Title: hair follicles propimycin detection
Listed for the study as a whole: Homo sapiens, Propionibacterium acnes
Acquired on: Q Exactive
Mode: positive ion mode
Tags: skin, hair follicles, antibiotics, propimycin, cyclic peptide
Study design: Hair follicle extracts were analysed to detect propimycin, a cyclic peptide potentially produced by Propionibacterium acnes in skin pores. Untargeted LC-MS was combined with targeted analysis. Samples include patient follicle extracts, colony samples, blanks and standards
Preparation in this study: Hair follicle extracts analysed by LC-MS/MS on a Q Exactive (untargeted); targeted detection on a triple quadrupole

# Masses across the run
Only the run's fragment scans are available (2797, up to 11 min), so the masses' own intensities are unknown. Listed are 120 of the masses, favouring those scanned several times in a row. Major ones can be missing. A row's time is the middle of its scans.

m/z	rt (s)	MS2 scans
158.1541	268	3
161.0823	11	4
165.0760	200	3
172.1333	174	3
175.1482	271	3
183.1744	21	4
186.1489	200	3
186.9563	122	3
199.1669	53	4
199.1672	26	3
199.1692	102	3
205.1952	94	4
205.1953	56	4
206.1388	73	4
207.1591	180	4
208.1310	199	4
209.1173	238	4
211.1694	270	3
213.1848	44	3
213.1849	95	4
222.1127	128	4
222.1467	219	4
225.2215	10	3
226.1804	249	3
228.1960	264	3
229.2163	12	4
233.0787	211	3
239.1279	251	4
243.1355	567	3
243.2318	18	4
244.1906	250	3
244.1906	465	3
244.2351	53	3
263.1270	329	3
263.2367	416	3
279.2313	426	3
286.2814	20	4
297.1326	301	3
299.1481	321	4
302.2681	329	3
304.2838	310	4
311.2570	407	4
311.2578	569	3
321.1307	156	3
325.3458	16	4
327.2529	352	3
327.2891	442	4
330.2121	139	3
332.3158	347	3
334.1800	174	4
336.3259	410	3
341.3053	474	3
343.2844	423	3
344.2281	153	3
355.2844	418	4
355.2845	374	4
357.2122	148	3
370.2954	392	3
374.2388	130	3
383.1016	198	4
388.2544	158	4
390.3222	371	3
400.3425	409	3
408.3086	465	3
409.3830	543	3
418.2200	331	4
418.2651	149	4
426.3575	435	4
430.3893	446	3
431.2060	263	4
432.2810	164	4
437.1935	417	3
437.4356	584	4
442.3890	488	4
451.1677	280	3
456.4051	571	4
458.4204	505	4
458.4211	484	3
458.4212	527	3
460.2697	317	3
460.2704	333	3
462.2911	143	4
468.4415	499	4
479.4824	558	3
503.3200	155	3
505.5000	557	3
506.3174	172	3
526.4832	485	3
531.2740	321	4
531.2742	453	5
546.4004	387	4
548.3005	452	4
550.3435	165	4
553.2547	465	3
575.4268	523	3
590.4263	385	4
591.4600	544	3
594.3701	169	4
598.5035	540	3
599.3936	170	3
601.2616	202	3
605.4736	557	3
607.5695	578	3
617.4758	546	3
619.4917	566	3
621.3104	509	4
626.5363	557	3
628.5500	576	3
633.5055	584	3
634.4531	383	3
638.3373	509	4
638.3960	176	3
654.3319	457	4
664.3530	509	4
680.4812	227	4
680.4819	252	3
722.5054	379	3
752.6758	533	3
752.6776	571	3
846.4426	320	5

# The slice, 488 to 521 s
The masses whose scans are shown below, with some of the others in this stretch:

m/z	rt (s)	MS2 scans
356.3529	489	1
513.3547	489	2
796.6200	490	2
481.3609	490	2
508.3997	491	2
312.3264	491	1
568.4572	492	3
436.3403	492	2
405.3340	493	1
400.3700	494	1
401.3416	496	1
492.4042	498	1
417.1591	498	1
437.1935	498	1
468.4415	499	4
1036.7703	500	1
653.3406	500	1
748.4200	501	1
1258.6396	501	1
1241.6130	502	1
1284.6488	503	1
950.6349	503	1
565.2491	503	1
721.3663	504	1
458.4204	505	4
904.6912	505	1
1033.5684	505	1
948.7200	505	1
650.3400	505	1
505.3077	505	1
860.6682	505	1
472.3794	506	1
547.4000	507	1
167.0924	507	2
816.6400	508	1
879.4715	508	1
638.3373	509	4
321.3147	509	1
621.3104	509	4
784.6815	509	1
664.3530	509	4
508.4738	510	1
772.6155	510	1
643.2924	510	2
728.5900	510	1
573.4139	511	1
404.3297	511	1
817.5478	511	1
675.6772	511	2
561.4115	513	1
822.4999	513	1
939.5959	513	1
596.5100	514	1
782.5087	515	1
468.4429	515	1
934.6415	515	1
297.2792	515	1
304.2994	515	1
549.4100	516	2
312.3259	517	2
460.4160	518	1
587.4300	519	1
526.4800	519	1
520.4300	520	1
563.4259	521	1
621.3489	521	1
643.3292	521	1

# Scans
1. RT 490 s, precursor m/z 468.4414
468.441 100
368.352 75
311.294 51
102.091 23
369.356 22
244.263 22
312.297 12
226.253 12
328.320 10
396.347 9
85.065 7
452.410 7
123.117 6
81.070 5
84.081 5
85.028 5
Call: Tentatively CCCCCCCCCCCCCCCCCC(=O)OCCN1C(C)(C)CC(O)CC1(C)C or a related isomer (C29H57NO3, [M+H]+).
Fragment ions:
- m/z 468.441 C29H58NO3+ (precursor)
- m/z 452.410 C28H54NO3+ (loss of CH4)
- m/z 396.347 C24H46NO3+ (loss of C5H12)
- m/z 368.352 C23H46NO2+
- m/z 328.320 C20H42NO2+
- m/z 311.294 C20H39O2+
- m/z 244.263 C15H34NO+
- m/z 226.253 C15H32N+
- m/z 102.091 C5H12NO+
- m/z 85.065 C5H9O+
- m/z 85.028 C4H5O2+
- m/z 84.081 C5H10N+
- m/z 81.070 C6H9+

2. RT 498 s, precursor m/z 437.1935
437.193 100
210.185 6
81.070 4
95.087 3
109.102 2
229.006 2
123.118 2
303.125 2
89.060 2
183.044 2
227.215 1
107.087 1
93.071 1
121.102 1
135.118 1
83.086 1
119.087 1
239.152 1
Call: Ion formula probably C26H29O6+. May be an in-source fragment.

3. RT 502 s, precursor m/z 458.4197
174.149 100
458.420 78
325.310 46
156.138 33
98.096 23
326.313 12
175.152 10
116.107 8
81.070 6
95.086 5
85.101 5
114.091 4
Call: Composition C27H56NO4+; not identified further. Class: Fatty Acyls.
Fragment ions:
- m/z 458.420 C27H56NO4+ (precursor)
- m/z 325.310 C21H41O2+
- m/z 174.149 C9H20NO2+
- m/z 156.138 C9H18NO+
- m/z 116.107 C6H14NO+
- m/z 114.091 C6H12NO+
- m/z 98.096 C6H12N+
- m/z 95.086 C7H11+
- m/z 85.101 C6H13+
- m/z 81.070 C6H9+

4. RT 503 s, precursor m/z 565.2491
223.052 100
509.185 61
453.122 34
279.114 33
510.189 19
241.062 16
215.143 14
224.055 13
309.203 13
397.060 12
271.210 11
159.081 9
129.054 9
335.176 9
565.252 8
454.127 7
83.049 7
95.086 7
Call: Ion formula probably C29H43O7P2+.
Fragment ions:
- m/z 565.252 C29H43O7P2+ (precursor)
- m/z 509.185 C25H35O7P2+ (loss of C4H8)
- m/z 453.122 C21H27O7P2+
- m/z 397.060 C17H19O7P2+
- m/z 241.062 C11H14O4P+
- m/z 223.052 C11H12O3P+
- m/z 215.143 C15H19O+
- m/z 159.081 C11H11O+
- m/z 129.054 C6H9O3+
- m/z 95.086 C7H11+
- m/z 83.049 C5H7O+

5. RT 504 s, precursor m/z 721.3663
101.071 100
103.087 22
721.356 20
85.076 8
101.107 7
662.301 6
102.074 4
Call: By mass alone: 103.087 C4H11N2O+, 101.107 C5H13N2+, 101.071 C4H9N2O+, 85.076 C4H9N2+. No confident formula. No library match.

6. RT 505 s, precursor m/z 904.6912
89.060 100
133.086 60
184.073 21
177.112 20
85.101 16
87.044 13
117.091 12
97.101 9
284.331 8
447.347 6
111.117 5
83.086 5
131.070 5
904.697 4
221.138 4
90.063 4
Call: C46H98NO15+; most likely C46H94O15 as [M+NH4]+. No structure assigned.
Fragment ions:
- m/z 904.697 C46H98NO15+ (precursor)
- m/z 447.347 C28H47O4+
- m/z 284.331 C19H42N+
- m/z 221.138 C10H21O5+
- m/z 177.112 C8H17O4+
- m/z 133.086 C6H13O3+
- m/z 131.070 C6H11O3+
- m/z 117.091 C6H13O2+
- m/z 111.117 C8H15+
- m/z 97.101 C7H13+
- m/z 89.060 C4H9O2+
- m/z 87.044 C4H7O2+
- m/z 85.101 C6H13+
- m/z 83.086 C6H11+
Ranked candidates for C46H94O15 [M+NH4]+:
- CCCCCCCCCCCCCCCCCCOCCOCCOCCOCCOCCOCCOCCOCCOCCOCCOCCOCCOCCOCCO (0.48)
- something else (0.52)

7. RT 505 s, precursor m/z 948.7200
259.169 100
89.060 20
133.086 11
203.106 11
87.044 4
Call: C48H102NO16+; most likely C48H98O16 as [M+NH4]+. No structure assigned. A better scan would help confirm this.
Fragment ions:
- m/z 259.169 C17H23O2+
- m/z 203.106 C13H15O2+
- m/z 133.086 C6H13O3+
- m/z 89.060 C4H9O2+
- m/z 87.044 C4H7O2+
Ranked candidates for C48H98O16 [M+NH4]+:
- CCCCCCCCCCCCCCCCCCOCCOCCOCCOCCOCCOCCOCCOCCOCCOCCOCCOCCOCCOCCOCCO (0.39)
- something else (0.61)

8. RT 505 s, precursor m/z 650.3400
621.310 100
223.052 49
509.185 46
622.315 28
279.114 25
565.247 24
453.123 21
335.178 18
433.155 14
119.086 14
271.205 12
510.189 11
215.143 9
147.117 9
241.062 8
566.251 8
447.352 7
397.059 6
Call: By mass alone: 147.117 C11H15+, 119.086 C9H11+. No confident formula. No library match.

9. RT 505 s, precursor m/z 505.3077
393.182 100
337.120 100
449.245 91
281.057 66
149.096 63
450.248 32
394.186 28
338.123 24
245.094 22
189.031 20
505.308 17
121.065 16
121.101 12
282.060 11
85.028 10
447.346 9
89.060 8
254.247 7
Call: Mass differences fit C4H8 to 449.245. By mass alone: 89.060 C4H9O2+, 85.028 C4H5O2+. No confident formula. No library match.

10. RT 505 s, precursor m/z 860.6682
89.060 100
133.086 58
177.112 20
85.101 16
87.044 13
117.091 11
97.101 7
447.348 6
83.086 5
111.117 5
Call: Tentatively CCCCCCCCCCCCCCCCCCOCCOCCOCCOCCOCCOCCOCCOCCOCCOCCOCCOCCOCCO or a related isomer (C44H90O14, [M+NH4]+).
Fragment ions:
- m/z 447.348 C28H47O4+
- m/z 177.112 C8H17O4+
- m/z 133.086 C6H13O3+
- m/z 117.091 C6H13O2+
- m/z 111.117 C8H15+
- m/z 97.101 C7H13+
- m/z 89.060 C4H9O2+
- m/z 87.044 C4H7O2+
- m/z 85.101 C6H13+
- m/z 83.086 C6H11+

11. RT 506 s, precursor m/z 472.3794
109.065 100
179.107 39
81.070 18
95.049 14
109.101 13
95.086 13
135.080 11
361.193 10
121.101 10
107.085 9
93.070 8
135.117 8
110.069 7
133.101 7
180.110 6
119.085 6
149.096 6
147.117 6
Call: C30H50NO3+; most likely C30H46O3 as [M+NH4]+. No structure assigned.
Fragment ions:
- m/z 179.107 C11H15O2+
- m/z 149.096 C10H13O+
- m/z 147.117 C11H15+
- m/z 135.080 C9H11O+
- m/z 133.101 C10H13+
- m/z 119.085 C9H11+
- m/z 109.101 C8H13+
- m/z 109.065 C7H9O+
- m/z 107.085 C8H11+
- m/z 95.086 C7H11+
- m/z 95.049 C6H7O+
- m/z 93.070 C7H9+
- m/z 81.070 C6H9+

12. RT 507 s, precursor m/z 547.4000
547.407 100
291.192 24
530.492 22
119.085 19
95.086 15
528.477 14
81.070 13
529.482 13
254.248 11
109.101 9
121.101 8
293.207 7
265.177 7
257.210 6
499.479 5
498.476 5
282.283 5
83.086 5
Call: By mass alone: 119.085 C9H11+, 109.101 C8H13+, 95.086 C7H11+, 83.086 C6H11+, 81.070 C6H9+. No confident formula. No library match.

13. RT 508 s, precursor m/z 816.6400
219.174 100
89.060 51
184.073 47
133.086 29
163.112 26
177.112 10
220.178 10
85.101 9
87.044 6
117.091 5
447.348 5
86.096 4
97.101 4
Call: By mass alone: 89.060 C4H9O2+, 87.044 C4H7O2+, 85.101 C6H13+. Possible markers: 89.060 (polyethylene glycol unit). No confident formula. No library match.

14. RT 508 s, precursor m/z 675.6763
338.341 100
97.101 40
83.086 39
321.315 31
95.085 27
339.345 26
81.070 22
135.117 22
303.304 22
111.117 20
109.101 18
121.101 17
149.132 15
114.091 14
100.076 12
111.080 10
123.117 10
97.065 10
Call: Composition C44H87N2O2+; not identified further. Class: Fatty Acyls.
Fragment ions:
- m/z 338.341 C22H44NO+
- m/z 321.315 C22H41O+
- m/z 303.304 C22H39+
- m/z 149.132 C11H17+
- m/z 114.091 C6H12NO+
- m/z 111.117 C8H15+
- m/z 111.080 C7H11O+
- m/z 109.101 C8H13+
- m/z 100.076 C5H10NO+
- m/z 97.101 C7H13+
- m/z 97.065 C6H9O+
- m/z 95.085 C7H11+
- m/z 83.086 C6H11+
- m/z 81.070 C6H9+

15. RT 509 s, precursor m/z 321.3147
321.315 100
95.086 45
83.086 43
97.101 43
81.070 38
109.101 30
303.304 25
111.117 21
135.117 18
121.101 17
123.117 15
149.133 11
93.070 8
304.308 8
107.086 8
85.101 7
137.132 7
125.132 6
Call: Composition C22H41O+; not identified further. Class: Fatty Acyls.
Fragment ions:
- m/z 321.315 C22H41O+ (precursor)
- m/z 303.304 C22H39+ (loss of H2O)
- m/z 149.133 C11H17+
- m/z 137.132 C10H17+
- m/z 125.132 C9H17+
- m/z 111.117 C8H15+
- m/z 109.101 C8H13+
- m/z 107.086 C8H11+
- m/z 97.101 C7H13+
- m/z 95.086 C7H11+
- m/z 93.070 C7H9+
- m/z 85.101 C6H13+
- m/z 83.086 C6H11+
- m/z 81.070 C6H9+

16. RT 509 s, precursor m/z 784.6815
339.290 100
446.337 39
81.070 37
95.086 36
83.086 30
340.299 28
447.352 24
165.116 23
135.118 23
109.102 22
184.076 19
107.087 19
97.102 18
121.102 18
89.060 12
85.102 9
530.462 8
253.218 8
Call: By mass alone: 95.086 C7H11+, 89.060 C4H9O2+, 85.102 C6H13+, 83.086 C6H11+, 81.070 C6H9+. No confident formula. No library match.

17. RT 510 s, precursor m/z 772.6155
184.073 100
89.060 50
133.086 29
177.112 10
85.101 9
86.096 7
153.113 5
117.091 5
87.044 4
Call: By mass alone: 89.060 C4H9O2+, 86.096 C5H12N+, 85.101 C6H13+. Possible markers: 89.060 (polyethylene glycol unit). No confident formula. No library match.

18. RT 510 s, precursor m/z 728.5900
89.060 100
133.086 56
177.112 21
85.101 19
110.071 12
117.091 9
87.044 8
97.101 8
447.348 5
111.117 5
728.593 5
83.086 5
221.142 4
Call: Tentatively CCCCCCCCCCCCCCCCCCOCCOCCOCCOCCOCCOCCOCCOCCOCCOCCO or a related isomer (C38H78O11, [M+NH4]+). Class: Organooxygen compounds.
Fragment ions:
- m/z 728.593 C38H82NO11+ (precursor)
- m/z 117.091 C6H13O2+
- m/z 111.117 C8H15+
- m/z 97.101 C7H13+
- m/z 87.044 C4H7O2+
- m/z 85.101 C6H13+
- m/z 83.086 C6H11+

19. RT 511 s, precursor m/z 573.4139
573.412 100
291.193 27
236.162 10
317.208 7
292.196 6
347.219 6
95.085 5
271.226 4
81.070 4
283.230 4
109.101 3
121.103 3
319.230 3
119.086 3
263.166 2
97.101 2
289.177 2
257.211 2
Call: By mass alone: 119.086 C9H11+, 109.101 C8H13+, 97.101 C7H13+, 95.085 C7H11+, 81.070 C6H9+. No confident formula. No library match.

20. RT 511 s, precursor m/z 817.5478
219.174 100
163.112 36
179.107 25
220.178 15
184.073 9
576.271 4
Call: Ion formula probably C48H73N4O7+.
Fragment ions:
- m/z 576.271 C32H38N3O7+
- m/z 219.174 C15H23O+
- m/z 179.107 C11H15O2+
- m/z 163.112 C11H15O+
Ranked candidates for C48H69N3O7 [M+NH4]+:
- CC(C)(C)c1cc(Cn2c(=O)n(Cc3cc(C(C)(C)C)c(O)c(C(C)(C)C)c3)c(=O)n(Cc3cc(C(C)(C)C)c(O)c(C(C)(C)CO)c3)c2=O)cc(C(C)(C)C)c1O (in silico) (0.07)
- CC(C)(C)c1cc(Cn2c(=O)n(Cc3cc(C(C)(C)C)c(O)c(C(C)(C)C)c3)c(=O)n(Cc3cc(C(C)(C)C)c(O)c(C(C)(C)C)c3O)c2=O)cc(C(C)(C)C)c1O (in silico) (0.05)
- CC(C)(C)c1cc(Cn2c(=O)n(Cc3cc(C(C)(C)C)c(O)c(C(C)(C)C)c3)c(=O)n(C(O)c3cc(C(C)(C)C)c(O)c(C(C)(C)C)c3)c2=O)cc(C(C)(C)C)c1O (in silico) (0.04)
- something else (0.84)

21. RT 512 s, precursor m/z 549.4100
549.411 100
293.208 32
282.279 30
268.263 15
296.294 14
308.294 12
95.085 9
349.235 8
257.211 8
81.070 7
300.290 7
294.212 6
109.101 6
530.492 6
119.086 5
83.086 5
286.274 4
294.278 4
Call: By mass alone: 119.086 C9H11+, 109.101 C8H13+, 95.085 C7H11+, 83.086 C6H11+, 81.070 C6H9+. Tentative formulas, best first: C28H57N2O8+, score 0.23. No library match.

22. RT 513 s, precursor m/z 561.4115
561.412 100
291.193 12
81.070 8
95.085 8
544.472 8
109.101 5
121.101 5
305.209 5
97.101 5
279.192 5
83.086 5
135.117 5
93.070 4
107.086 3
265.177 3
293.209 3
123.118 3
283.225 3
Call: By mass alone: 109.101 C8H13+, 107.086 C8H11+, 97.101 C7H13+, 95.085 C7H11+, 93.070 C7H9+, 83.086 C6H11+, 81.070 C6H9+. No confident formula. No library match.

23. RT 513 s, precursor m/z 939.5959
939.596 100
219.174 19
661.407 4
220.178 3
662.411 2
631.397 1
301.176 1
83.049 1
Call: Tentatively CC(C)(C)c1cc(CCC(=O)OCC(CO)(COC(=O)CCc2cc(C(C)(C)C)c(O)c(C(C)(C)C)c2)COC(=O)CCc2cc(C(C)(C)C)c(O)c(C(C)(C)C)c2)cc(C(C)(C)C)c1O (C56H84O10, [M+Na]+).
Fragment ions:
- m/z 939.596 C56H84NaO10+ (precursor)
- m/z 301.176 C17H26NaO3+
- m/z 219.174 C15H23O+
- m/z 83.049 C5H7O+
Ranked candidates for C56H84O10 [M+Na]+:
- CC(C)(C)c1cc(CCC(=O)OCC(CO)(COC(=O)CCc2cc(C(C)(C)C)c(O)c(C(C)(C)C)c2)COC(=O)CCc2cc(C(C)(C)C)c(O)c(C(C)(C)C)c2)cc(C(C)(C)C)c1O (0.68)
- something else (0.32)

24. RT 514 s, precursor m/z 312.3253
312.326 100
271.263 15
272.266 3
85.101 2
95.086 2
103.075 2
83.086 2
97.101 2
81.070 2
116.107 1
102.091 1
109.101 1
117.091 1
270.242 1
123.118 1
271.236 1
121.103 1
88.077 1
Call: Ion formula probably C20H42NO+.

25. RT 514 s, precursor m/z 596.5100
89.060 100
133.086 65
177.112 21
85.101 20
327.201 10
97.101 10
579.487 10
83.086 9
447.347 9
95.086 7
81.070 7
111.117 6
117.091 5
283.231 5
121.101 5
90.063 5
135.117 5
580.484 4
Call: C32H70NO8+; most likely C32H66O8 as [M+NH4]+. No structure assigned.
Fragment ions:
- m/z 327.201 C14H31O8+
- m/z 117.091 C6H13O2+
- m/z 111.117 C8H15+
- m/z 97.101 C7H13+
- m/z 95.086 C7H11+
- m/z 85.101 C6H13+
- m/z 83.086 C6H11+
- m/z 81.070 C6H9+
Ranked candidates for C32H66O8 [M+NH4]+:
- CCCCCCCCCCCCCCCCCCOCCOCCOCCOCCOCCOCCOCCO (0.47)
- something else (0.53)

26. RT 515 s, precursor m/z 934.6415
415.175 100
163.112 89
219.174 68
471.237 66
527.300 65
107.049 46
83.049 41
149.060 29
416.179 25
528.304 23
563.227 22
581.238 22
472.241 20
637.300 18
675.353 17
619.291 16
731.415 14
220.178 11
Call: Appears at about the same time as scan 23, and the two masses fit one molecule, C56H84O10, as [M+Na]+ there and [M+NH4]+ here. Likely CC(C)(C)c1cc(CCC(=O)OCC(CO)(COC(=O)CCc2cc(C(C)(C)C)c(O)c(C(C)(C)C)c2)COC(=O)CCc2cc(C(C)(C)C)c(O)c(C(C)(C)C)c2)cc(C(C)(C)C)c1O (C56H84O10, [M+NH4]+).
Fragment ions:
- m/z 637.300 C36H45O10+
- m/z 581.238 C32H37O10+
- m/z 527.300 C31H43O7+
- m/z 471.237 C27H35O7+
- m/z 415.175 C23H27O7+
- m/z 219.174 C15H23O+ (*Cc1cc(C(C)(C)C)c(O)c(C(C)(C)C)c1)
- m/z 163.112 C11H15O+
- m/z 149.060 C9H9O2+
- m/z 107.049 C7H7O+ hydroxybenzyl
- m/z 83.049 C5H7O+
Ranked candidates for C56H84O10 [M+NH4]+:
- CC(C)(C)c1cc(CCC(=O)OCC(CO)(COC(=O)CCc2cc(C(C)(C)C)c(O)c(C(C)(C)C)c2)COC(=O)CCc2cc(C(C)(C)C)c(O)c(C(C)(C)C)c2)cc(C(C)(C)C)c1O (0.75)
- something else (0.25)

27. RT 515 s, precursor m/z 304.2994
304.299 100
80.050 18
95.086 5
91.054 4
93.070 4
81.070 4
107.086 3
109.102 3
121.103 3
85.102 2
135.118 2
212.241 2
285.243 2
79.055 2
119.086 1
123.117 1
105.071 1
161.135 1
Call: Composition C21H38N+; not identified further.
Fragment ions:
- m/z 304.299 C21H38N+ (precursor)
- m/z 119.086 C9H11+
- m/z 109.102 C8H13+
- m/z 107.086 C8H11+
- m/z 105.071 C8H9+
- m/z 95.086 C7H11+
- m/z 93.070 C7H9+
- m/z 91.054 C7H7+
- m/z 85.102 C6H13+
- m/z 81.070 C6H9+
- m/z 80.050 C5H6N+
- m/z 79.055 C6H7+

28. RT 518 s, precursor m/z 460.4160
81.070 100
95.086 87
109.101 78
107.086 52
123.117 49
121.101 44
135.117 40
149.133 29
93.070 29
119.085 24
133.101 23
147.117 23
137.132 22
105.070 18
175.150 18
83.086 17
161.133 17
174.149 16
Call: C30H54NO2+; most likely C30H50O2 as [M+NH4]+. No structure assigned.
Fragment ions:
- m/z 174.149 C9H20NO2+
- m/z 161.133 C12H17+
- m/z 149.133 C11H17+
- m/z 147.117 C11H15+
- m/z 137.132 C10H17+
- m/z 133.101 C10H13+
- m/z 119.085 C9H11+
- m/z 109.101 C8H13+
- m/z 107.086 C8H11+
- m/z 105.070 C8H9+
- m/z 95.086 C7H11+
- m/z 93.070 C7H9+
- m/z 83.086 C6H11+
- m/z 81.070 C6H9+
Ranked candidates for C30H50O2 [M+NH4]+:
- diepoxysqualene, CC(=CCCC=C(C)CCC=C(C)CCC1OC1(C)C)CCC=C(C)CCC1OC1(C)C (0.20)
- CC(=CCCC=C(C)CCC1OC1(C)C)CCC=C(C)CCC=C(C)CCC1OC1(C)C (0.03)
- something else (0.77)

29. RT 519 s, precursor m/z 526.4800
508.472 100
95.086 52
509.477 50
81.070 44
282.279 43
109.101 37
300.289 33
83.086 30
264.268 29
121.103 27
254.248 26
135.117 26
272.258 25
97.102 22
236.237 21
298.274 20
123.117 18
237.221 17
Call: Composition C32H64NO4+; not identified further.
Fragment ions:
- m/z 508.472 C32H62NO3+ (loss of H2O)
- m/z 300.289 C18H38NO2+
- m/z 298.274 C18H36NO2+
- m/z 282.279 C18H36NO+
- m/z 272.258 C16H34NO2+
- m/z 264.268 C18H34N+
- m/z 254.248 C16H32NO+
- m/z 237.221 C16H29O+
- m/z 236.237 C16H30N+
- m/z 109.101 C8H13+
- m/z 95.086 C7H11+
- m/z 83.086 C6H11+
- m/z 81.070 C6H9+

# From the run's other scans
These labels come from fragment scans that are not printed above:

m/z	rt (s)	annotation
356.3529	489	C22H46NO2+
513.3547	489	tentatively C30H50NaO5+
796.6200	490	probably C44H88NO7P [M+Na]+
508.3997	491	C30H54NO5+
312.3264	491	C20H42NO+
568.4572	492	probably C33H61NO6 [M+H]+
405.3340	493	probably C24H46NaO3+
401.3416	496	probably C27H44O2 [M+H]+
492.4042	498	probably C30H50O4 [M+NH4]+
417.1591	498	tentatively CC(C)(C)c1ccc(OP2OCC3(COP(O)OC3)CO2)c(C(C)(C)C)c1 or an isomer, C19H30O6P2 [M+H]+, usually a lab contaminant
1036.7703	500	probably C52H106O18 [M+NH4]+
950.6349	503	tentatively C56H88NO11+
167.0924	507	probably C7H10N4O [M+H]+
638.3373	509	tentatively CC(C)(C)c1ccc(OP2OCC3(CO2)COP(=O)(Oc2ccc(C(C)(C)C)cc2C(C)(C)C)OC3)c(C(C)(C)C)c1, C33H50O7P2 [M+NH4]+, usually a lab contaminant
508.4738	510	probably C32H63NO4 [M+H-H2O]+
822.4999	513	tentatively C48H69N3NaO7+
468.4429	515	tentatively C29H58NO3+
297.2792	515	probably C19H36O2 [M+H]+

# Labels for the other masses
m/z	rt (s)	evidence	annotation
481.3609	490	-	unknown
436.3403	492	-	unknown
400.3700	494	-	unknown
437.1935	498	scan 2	tentatively C26H29O6+
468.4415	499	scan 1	tentatively CCCCCCCCCCCCCCCCCC(=O)OCCN1C(C)(C)CC(O)CC1(C)C or an isomer, C29H57NO3 [M+H]+, usually a lab contaminant
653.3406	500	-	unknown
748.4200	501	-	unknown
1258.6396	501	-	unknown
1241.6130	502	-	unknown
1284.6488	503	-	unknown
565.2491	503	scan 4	tentatively C29H43O7P2+
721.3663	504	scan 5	unknown
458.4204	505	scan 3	C27H56NO4+
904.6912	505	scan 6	probably C46H94O15 [M+NH4]+
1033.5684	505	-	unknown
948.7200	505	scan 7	probably C48H98O16 [M+NH4]+
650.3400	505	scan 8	unknown
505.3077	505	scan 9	unknown
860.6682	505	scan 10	tentatively CCCCCCCCCCCCCCCCCCOCCOCCOCCOCCOCCOCCOCCOCCOCCOCCOCCOCCOCCO or an isomer, C44H90O14 [M+NH4]+, usually a lab contaminant
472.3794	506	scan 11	probably C30H46O3 [M+NH4]+
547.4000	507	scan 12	unknown
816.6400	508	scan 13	unknown
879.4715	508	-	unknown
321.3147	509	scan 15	C22H41O+
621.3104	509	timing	probably [M+H]+ of the molecule that gives 638.3373 (C33H50O7P2), usually a lab contaminant
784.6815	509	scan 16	unknown
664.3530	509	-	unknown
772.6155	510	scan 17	unknown
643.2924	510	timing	probably [M+Na]+ of the molecule that gives 638.3373 (C33H50O7P2), usually a lab contaminant
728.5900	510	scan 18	tentatively CCCCCCCCCCCCCCCCCCOCCOCCOCCOCCOCCOCCOCCOCCOCCOCCO or an isomer, C38H78O11 [M+NH4]+, usually a lab contaminant
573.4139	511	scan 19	unknown
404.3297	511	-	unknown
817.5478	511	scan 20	tentatively C48H73N4O7+
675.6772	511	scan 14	C44H87N2O2+
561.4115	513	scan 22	unknown
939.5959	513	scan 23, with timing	probably [M+Na]+ of the molecule that gives 934.6415 (C56H84O10), usually a lab contaminant
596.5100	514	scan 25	probably C32H66O8 [M+NH4]+
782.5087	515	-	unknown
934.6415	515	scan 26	likely CC(C)(C)c1cc(CCC(=O)OCC(CO)(COC(=O)CCc2cc(C(C)(C)C)c(O)c(C(C)(C)C)c2)COC(=O)CCc2cc(C(C)(C)C)c(O)c(C(C)(C)C)c2)cc(C(C)(C)C)c1O, C56H84O10 [M+NH4]+, usually a lab contaminant
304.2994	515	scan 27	C21H38N+
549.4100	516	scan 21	unknown
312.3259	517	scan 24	tentatively C20H42NO+
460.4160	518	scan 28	probably C30H50O2 [M+NH4]+
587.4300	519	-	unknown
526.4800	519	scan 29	C32H64NO4+
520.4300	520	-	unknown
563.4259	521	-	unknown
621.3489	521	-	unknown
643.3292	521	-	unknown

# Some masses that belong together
- At 509 s, 3 masses probably come from one molecule, tentatively CC(C)(C)c1ccc(OP2OCC3(CO2)COP(=O)(Oc2ccc(C(C)(C)C)cc2C(C)(C)C)OC3)c(C(C)(C)C)c1 (C33H50O7P2), usually a lab contaminant: 638.3373 [M+NH4]+, 621.3104 [M+H]+ and 643.2924 [M+Na]+.
- At 515 s, 2 masses probably come from one molecule, likely CC(C)(C)c1cc(CCC(=O)OCC(CO)(COC(=O)CCc2cc(C(C)(C)C)c(O)c(C(C)(C)C)c2)COC(=O)CCc2cc(C(C)(C)C)c(O)c(C(C)(C)C)c2)cc(C(C)(C)C)c1O (C56H84O10), usually a lab contaminant: 934.6415 [M+NH4]+ and 939.5959 [M+Na]+.